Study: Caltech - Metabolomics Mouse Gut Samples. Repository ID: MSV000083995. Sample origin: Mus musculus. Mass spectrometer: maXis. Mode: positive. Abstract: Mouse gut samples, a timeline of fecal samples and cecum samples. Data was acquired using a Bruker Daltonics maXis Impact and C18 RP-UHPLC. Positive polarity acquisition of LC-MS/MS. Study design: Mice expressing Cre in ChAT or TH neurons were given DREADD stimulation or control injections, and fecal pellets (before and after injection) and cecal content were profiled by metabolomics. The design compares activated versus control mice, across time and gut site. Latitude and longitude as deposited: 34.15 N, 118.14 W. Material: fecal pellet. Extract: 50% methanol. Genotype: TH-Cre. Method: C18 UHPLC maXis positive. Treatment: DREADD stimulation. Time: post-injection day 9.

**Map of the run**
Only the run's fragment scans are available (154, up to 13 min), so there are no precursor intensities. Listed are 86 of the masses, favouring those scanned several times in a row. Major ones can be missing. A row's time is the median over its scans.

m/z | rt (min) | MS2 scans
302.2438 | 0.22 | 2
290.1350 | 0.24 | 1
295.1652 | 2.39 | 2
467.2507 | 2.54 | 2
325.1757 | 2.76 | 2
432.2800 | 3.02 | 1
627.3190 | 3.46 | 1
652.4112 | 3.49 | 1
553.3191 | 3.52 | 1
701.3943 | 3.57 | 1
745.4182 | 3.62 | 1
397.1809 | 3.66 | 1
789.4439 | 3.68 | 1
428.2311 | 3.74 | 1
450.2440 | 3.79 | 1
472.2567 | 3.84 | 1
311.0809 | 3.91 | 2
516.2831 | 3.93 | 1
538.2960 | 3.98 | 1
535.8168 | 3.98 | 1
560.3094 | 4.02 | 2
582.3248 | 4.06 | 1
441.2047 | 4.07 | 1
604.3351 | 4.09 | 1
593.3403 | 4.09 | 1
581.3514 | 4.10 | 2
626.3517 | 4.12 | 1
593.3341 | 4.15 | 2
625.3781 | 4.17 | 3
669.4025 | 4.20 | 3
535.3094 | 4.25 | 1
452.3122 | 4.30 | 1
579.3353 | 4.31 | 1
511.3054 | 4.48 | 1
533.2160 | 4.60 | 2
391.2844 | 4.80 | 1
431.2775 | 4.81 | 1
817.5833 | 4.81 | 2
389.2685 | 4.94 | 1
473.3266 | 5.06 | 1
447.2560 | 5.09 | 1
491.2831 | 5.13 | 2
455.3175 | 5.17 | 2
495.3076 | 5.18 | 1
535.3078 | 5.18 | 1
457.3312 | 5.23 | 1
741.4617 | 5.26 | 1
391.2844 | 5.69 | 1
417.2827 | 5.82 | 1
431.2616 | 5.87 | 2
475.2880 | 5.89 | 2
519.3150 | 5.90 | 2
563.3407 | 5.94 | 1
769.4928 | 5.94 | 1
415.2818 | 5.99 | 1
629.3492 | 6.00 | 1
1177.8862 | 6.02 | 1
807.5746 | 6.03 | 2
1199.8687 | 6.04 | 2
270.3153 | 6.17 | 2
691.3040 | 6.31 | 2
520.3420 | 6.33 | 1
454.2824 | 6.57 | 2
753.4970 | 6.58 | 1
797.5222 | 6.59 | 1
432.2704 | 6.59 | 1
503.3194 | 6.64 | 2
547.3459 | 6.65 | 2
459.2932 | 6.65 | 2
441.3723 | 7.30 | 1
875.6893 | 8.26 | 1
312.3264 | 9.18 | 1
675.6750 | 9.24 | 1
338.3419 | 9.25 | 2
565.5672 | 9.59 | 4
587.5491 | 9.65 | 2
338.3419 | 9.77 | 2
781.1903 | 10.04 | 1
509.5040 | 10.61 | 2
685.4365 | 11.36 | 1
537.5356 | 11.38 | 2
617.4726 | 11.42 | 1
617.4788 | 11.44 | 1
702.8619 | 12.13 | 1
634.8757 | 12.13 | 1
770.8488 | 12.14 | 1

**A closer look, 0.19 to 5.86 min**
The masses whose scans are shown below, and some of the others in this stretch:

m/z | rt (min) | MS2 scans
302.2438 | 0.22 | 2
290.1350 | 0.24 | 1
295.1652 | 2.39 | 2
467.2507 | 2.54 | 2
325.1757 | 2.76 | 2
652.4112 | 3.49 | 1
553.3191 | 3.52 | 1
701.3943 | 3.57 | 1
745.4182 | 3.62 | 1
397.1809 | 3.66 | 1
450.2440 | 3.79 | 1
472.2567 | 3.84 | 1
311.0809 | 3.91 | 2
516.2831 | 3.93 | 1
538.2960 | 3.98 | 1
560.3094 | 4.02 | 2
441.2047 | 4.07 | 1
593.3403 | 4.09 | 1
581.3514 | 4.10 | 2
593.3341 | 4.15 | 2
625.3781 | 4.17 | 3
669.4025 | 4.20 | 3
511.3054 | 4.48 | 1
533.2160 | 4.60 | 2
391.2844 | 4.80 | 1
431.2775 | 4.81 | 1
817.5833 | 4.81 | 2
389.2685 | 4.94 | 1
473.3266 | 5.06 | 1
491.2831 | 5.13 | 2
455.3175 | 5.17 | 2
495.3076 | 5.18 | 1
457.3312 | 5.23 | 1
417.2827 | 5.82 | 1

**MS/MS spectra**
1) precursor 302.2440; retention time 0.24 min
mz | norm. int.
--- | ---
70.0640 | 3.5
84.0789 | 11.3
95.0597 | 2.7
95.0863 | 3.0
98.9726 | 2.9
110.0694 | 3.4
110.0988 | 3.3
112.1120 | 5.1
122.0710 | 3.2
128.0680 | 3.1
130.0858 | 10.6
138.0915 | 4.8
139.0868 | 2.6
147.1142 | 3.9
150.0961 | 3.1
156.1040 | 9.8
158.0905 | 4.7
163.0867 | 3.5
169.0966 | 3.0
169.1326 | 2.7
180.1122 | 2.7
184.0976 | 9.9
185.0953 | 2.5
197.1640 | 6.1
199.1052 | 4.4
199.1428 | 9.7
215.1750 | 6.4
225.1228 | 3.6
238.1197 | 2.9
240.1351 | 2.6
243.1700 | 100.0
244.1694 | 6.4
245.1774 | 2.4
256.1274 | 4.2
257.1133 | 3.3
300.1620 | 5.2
Ion formula probably C15H32N3O3+.
Peak formulas, by exact mass:
- 112.1120 C7H14N+
- 130.0858 C6H12NO2+
- 138.0915 C8H12NO+
- 197.1640 C11H21N2O+
- 199.1428 C10H19N2O2+
- 215.1750 C11H23N2O2+ loss of C4H9NO
- 243.1700 C12H23N2O3+ loss of C3H9N

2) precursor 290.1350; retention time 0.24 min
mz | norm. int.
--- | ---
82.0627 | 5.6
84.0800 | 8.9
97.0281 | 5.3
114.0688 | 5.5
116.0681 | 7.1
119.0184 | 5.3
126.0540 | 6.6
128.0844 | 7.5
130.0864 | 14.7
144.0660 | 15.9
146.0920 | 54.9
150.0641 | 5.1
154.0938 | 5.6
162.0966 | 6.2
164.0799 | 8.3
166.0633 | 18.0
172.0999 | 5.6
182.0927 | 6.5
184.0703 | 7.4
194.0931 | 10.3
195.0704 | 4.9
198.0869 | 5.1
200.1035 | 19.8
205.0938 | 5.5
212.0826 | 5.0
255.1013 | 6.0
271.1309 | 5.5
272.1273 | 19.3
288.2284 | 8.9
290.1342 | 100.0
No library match. No confident formula. Small ions: 130.0864 C6H12NO2+, 84.0800 C5H10N+.

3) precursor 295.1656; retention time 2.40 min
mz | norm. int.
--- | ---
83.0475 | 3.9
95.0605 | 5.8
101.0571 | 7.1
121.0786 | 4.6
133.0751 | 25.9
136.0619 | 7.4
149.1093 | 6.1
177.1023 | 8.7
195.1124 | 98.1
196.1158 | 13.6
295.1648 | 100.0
Ion formula probably C15H23N2O4+.
Peak formulas, by exact mass:
- 95.0605 C5H7N2+
- 133.0751 C8H9N2+
- 177.1023 C10H13N2O+
- 195.1124 C10H15N2O2+
- 295.1648 C15H23N2O4+ (precursor)

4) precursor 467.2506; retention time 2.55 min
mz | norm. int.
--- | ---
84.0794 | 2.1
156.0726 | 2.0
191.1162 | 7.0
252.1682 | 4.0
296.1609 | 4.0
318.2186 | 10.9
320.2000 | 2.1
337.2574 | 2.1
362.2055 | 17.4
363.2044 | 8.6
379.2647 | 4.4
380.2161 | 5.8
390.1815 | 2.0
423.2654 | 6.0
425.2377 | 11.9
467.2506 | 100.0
Ion formula probably C22H35N4O7+.
Peak formulas, by exact mass:
- 84.0794 C5H10N+
- 191.1162 C11H15N2O+
- 252.1682 C13H22N3O2+
- 320.2000 C20H24N4+•
- 337.2574 C18H33N4O2+
- 362.2055 C19H28N3O4+
- 363.2044 C20H29NO5+•
- 380.2161 C19H30N3O5+ loss of C3H5NO2
- 425.2377 C20H33N4O6+ loss of C2H2O
- 467.2506 C22H35N4O7+ (precursor)
Chance of each structure for C22H34N4O7 [M+H]+:
- CC(=O)NC(CCCCN=c1ccn(CCCCC(NC(C)=O)C(=O)O)c(C)c1O)C(=O)O (0.23)
- none of these (0.77)

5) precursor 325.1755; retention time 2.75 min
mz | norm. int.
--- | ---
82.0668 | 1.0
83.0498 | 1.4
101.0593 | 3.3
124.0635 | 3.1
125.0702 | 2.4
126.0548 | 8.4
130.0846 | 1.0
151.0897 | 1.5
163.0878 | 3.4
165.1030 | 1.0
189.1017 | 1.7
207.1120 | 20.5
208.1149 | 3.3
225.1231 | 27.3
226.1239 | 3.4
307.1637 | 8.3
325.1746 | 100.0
C16H25N2O5+; most likely C16H24N2O5 as [M+H]+. No structure assigned. A better scan would help confirm this.
Peak formulas, by exact mass:
- 83.0498 C5H7O+
- 101.0593 C5H9O2+
- 124.0635 C6H8N2O+•
- 125.0702 C6H9N2O+
- 126.0548 C6H8NO2+
- 189.1017 C11H13N2O+
- 207.1120 C11H15N2O2+
- 225.1231 C11H17N2O3+
- 307.1637 C16H23N2O4+ loss of H2O
- 325.1746 C16H25N2O5+ (precursor)
Chance of each structure for C16H24N2O5 [M+H]+:
- Z-DAP(BOC)-OL, CC(C)(C)OC(=O)NCC(CO)NC(=O)OCc1ccccc1 (0.09)
- CC(C)(C)OC(=O)NC(CO)CNC(=O)OCc1ccccc1 (0.06)
- none of these (0.85)

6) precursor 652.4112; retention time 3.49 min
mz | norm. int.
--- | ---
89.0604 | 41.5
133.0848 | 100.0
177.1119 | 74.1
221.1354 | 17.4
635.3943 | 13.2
Likely HO-PEG14-OH, OCCOCCOCCOCCOCCOCCOCCOCCOCCOCCOCCOCCOCCOCCO (C28H58O15, [M+NH4]+).
Peak formulas, by exact mass:
- 89.0604 C4H9O2+ from *CCOCCO
- 133.0848 C6H13O3+ from *CCOCCOCCO
- 177.1119 C8H17O4+ from *CCOCCOCCOCCO
Chance of each structure for C28H58O15 [M+NH4]+:
- HO-PEG14-OH, OCCOCCOCCOCCOCCOCCOCCOCCOCCOCCOCCOCCOCCOCCO (0.83)
- none of these (0.17)

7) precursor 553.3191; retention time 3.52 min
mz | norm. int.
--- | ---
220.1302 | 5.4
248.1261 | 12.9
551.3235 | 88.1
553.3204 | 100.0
Ion formula probably C31H43N4O5+. The selected precursor is its M+2 isotope peak.

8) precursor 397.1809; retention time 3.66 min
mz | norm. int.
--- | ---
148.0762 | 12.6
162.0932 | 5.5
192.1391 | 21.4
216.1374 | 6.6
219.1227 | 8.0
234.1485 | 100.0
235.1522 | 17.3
Ion formula probably C19H29N2O5S+.
Peak formulas, by exact mass:
- 148.0762 C9H10NO+
- 162.0932 C7H16NOS+
- 216.1374 C14H18NO+
- 219.1227 C10H19O5+
- 234.1485 C14H20NO2+

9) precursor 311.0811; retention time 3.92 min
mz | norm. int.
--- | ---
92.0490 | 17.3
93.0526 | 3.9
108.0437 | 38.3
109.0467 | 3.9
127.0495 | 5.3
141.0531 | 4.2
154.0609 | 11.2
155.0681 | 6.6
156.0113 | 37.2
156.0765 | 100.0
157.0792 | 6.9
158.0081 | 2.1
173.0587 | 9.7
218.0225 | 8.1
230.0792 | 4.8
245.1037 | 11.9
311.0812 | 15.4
Likely Sulfadimethoxine, COc1cc(NS(=O)(=O)c2ccc(N)cc2)nc(OC)n1 (C12H14N4O4S, [M+H]+).
Peak formulas, by exact mass:
- 92.0490 C6H6N+ from *c1ccc(N)cc1
- 108.0437 C6H6NO+
- 127.0495 C5H7N2O2+
- 141.0531 C7H9O3+
- 154.0609 C6H8N3O2+ from *Nc1cc(OC)nc(OC)n1
- 156.0113 C6H6NO2S+ from *S(=O)(=O)c1ccc(N)cc1
- 156.0765 C6H10N3O2+ from *Nc1cc(OC)nc(OC)n1
- 218.0225 C6H8N3O4S+ from *S(=O)(=O)Nc1cc(OC)nc(OC)n1
- 245.1037 C12H13N4O2+ loss of H2O2S
- 311.0812 C12H15N4O4S+ (precursor)
Chance of each structure for C12H14N4O4S [M+H]+:
- Sulfadimethoxine, COc1cc(NS(=O)(=O)c2ccc(N)cc2)nc(OC)n1 (0.79)
- sulphamoprine, COc1cc(OC)nc(NS(=O)(=O)c2ccc(N)cc2)n1 (0.09)
- Sulfadoxine, COc1ncnc(NS(=O)(=O)c2ccc(N)cc2)c1OC (0.05)
- none of these (0.07)

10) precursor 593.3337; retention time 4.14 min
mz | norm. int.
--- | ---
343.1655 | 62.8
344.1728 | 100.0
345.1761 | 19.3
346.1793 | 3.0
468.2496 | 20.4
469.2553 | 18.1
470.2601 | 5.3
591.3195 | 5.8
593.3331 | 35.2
C33H45N4O6+; most likely C33H44N4O6 as [M+H]+. No structure assigned. Likely class: Tetrapyrroles and derivatives.
Peak formulas, by exact mass:
- 344.1728 C22H22N3O+
- 469.2553 C28H37O6+
- 593.3331 C33H45N4O6+ (precursor)
Chance of each structure for C33H44N4O6 [M+H]+:
- CCC1=C(C)C(=O)NC1CC1=NC(=Cc2[nH]c(CC3NC(=O)C(CC)C3C)c(C)c2CCC(=O)O)C(CCC(=O)O)=C1C (in silico) (0.12)
- CCC=C(C)C(Cc1[nH]c(C=C2N=C(CC3NC(=O)C(C)=C3CC)C(C)=C2CCC(=O)O)c(CCC(=O)O)c1C)NC=O (0.04)
- none of these (0.84)

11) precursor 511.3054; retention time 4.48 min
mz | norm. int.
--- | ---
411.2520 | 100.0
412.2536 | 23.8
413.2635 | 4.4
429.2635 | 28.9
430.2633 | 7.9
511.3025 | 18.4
Ion formula probably C29H44NaO6+. This ion alone may not settle the call.
Peak formulas, by exact mass:
- 413.2635 C24H38NaO4+ loss of C5H6O2
- 429.2635 C26H37O5+ loss of C3H7NaO
- 511.3025 C29H44NaO6+ (precursor)

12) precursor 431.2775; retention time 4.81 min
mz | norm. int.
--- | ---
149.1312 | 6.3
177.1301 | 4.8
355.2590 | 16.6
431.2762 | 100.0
Ion formula probably C24H40NaO5+.
Peak formulas, by exact mass:
- 149.1312 C11H17+
- 355.2590 C22H36NaO2+ loss of C2H4O3
- 431.2762 C24H40NaO5+ (precursor)

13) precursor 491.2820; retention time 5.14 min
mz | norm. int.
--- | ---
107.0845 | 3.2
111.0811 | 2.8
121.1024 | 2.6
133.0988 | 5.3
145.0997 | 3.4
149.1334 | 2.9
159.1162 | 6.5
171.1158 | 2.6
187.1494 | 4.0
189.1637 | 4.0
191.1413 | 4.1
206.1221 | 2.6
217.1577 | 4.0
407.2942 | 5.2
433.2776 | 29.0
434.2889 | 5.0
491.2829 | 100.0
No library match. No confident formula. Small ions: 171.1158 C13H15+, 159.1162 C12H15+, 111.0811 C7H11O+.

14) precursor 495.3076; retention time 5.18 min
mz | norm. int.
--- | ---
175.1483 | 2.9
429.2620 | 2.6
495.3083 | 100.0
C29H44NaO5+; most likely C29H44O5 as [M+Na]+. No structure assigned. This ion alone may not settle the call.
Peak formulas, by exact mass:
- 175.1483 C13H19+
- 495.3083 C29H44NaO5+ (precursor)

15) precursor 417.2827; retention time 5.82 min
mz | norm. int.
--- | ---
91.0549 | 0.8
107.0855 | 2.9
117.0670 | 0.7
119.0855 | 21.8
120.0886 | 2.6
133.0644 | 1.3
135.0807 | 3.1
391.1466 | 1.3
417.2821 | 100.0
Ion formula probably C20H42NaO7+. This ion alone may not settle the call.
Peak formulas, by exact mass:
- 107.0855 C8H11+
- 119.0855 C9H11+
- 133.0644 C9H9O+
- 135.0807 C9H11O+
- 417.2821 C20H42NaO7+ (precursor)

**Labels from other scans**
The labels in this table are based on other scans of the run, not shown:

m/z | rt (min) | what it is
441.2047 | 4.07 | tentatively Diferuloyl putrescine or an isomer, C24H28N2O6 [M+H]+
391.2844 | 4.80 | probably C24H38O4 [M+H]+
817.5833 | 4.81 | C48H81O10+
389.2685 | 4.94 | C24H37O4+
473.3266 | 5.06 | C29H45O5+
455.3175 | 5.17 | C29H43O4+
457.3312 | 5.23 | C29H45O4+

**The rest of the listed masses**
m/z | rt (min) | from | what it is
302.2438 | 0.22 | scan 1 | tentatively C15H32N3O3+
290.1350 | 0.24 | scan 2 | no label
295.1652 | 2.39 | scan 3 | tentatively C15H23N2O4+
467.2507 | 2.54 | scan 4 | tentatively C22H35N4O7+
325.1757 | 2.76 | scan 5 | probably C16H24N2O5 [M+H]+
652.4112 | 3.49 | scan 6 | likely HO-PEG14-OH, C28H58O15 [M+NH4]+, usually a lab contaminant
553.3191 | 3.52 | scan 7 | perhaps an isotope peak of C31H43N4O5+
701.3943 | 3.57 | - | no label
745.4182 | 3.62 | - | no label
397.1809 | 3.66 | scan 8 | tentatively C19H29N2O5S+
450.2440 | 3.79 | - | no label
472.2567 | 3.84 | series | likely a PEG-type polymer or detergent, in a series with steps of C2H4O
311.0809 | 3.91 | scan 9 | likely Sulfadimethoxine, C12H14N4O4S [M+H]+, often an added standard
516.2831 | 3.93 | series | likely a PEG-type polymer or detergent, in a series with steps of C2H4O
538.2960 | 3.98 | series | likely a PEG-type polymer or detergent, in a series with steps of C2H4O
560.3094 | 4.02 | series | likely a PEG-type polymer or detergent, in a series with steps of C2H4O
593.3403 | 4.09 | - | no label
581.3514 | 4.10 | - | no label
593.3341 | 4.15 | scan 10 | probably C33H44N4O6 [M+H]+
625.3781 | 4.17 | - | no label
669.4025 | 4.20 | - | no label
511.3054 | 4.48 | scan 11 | tentatively C29H44NaO6+
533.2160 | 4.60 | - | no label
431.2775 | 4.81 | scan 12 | tentatively C24H40NaO5+
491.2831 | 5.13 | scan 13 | no label
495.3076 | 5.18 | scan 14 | probably C29H44O5 [M+Na]+
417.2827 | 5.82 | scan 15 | tentatively C20H42NaO7+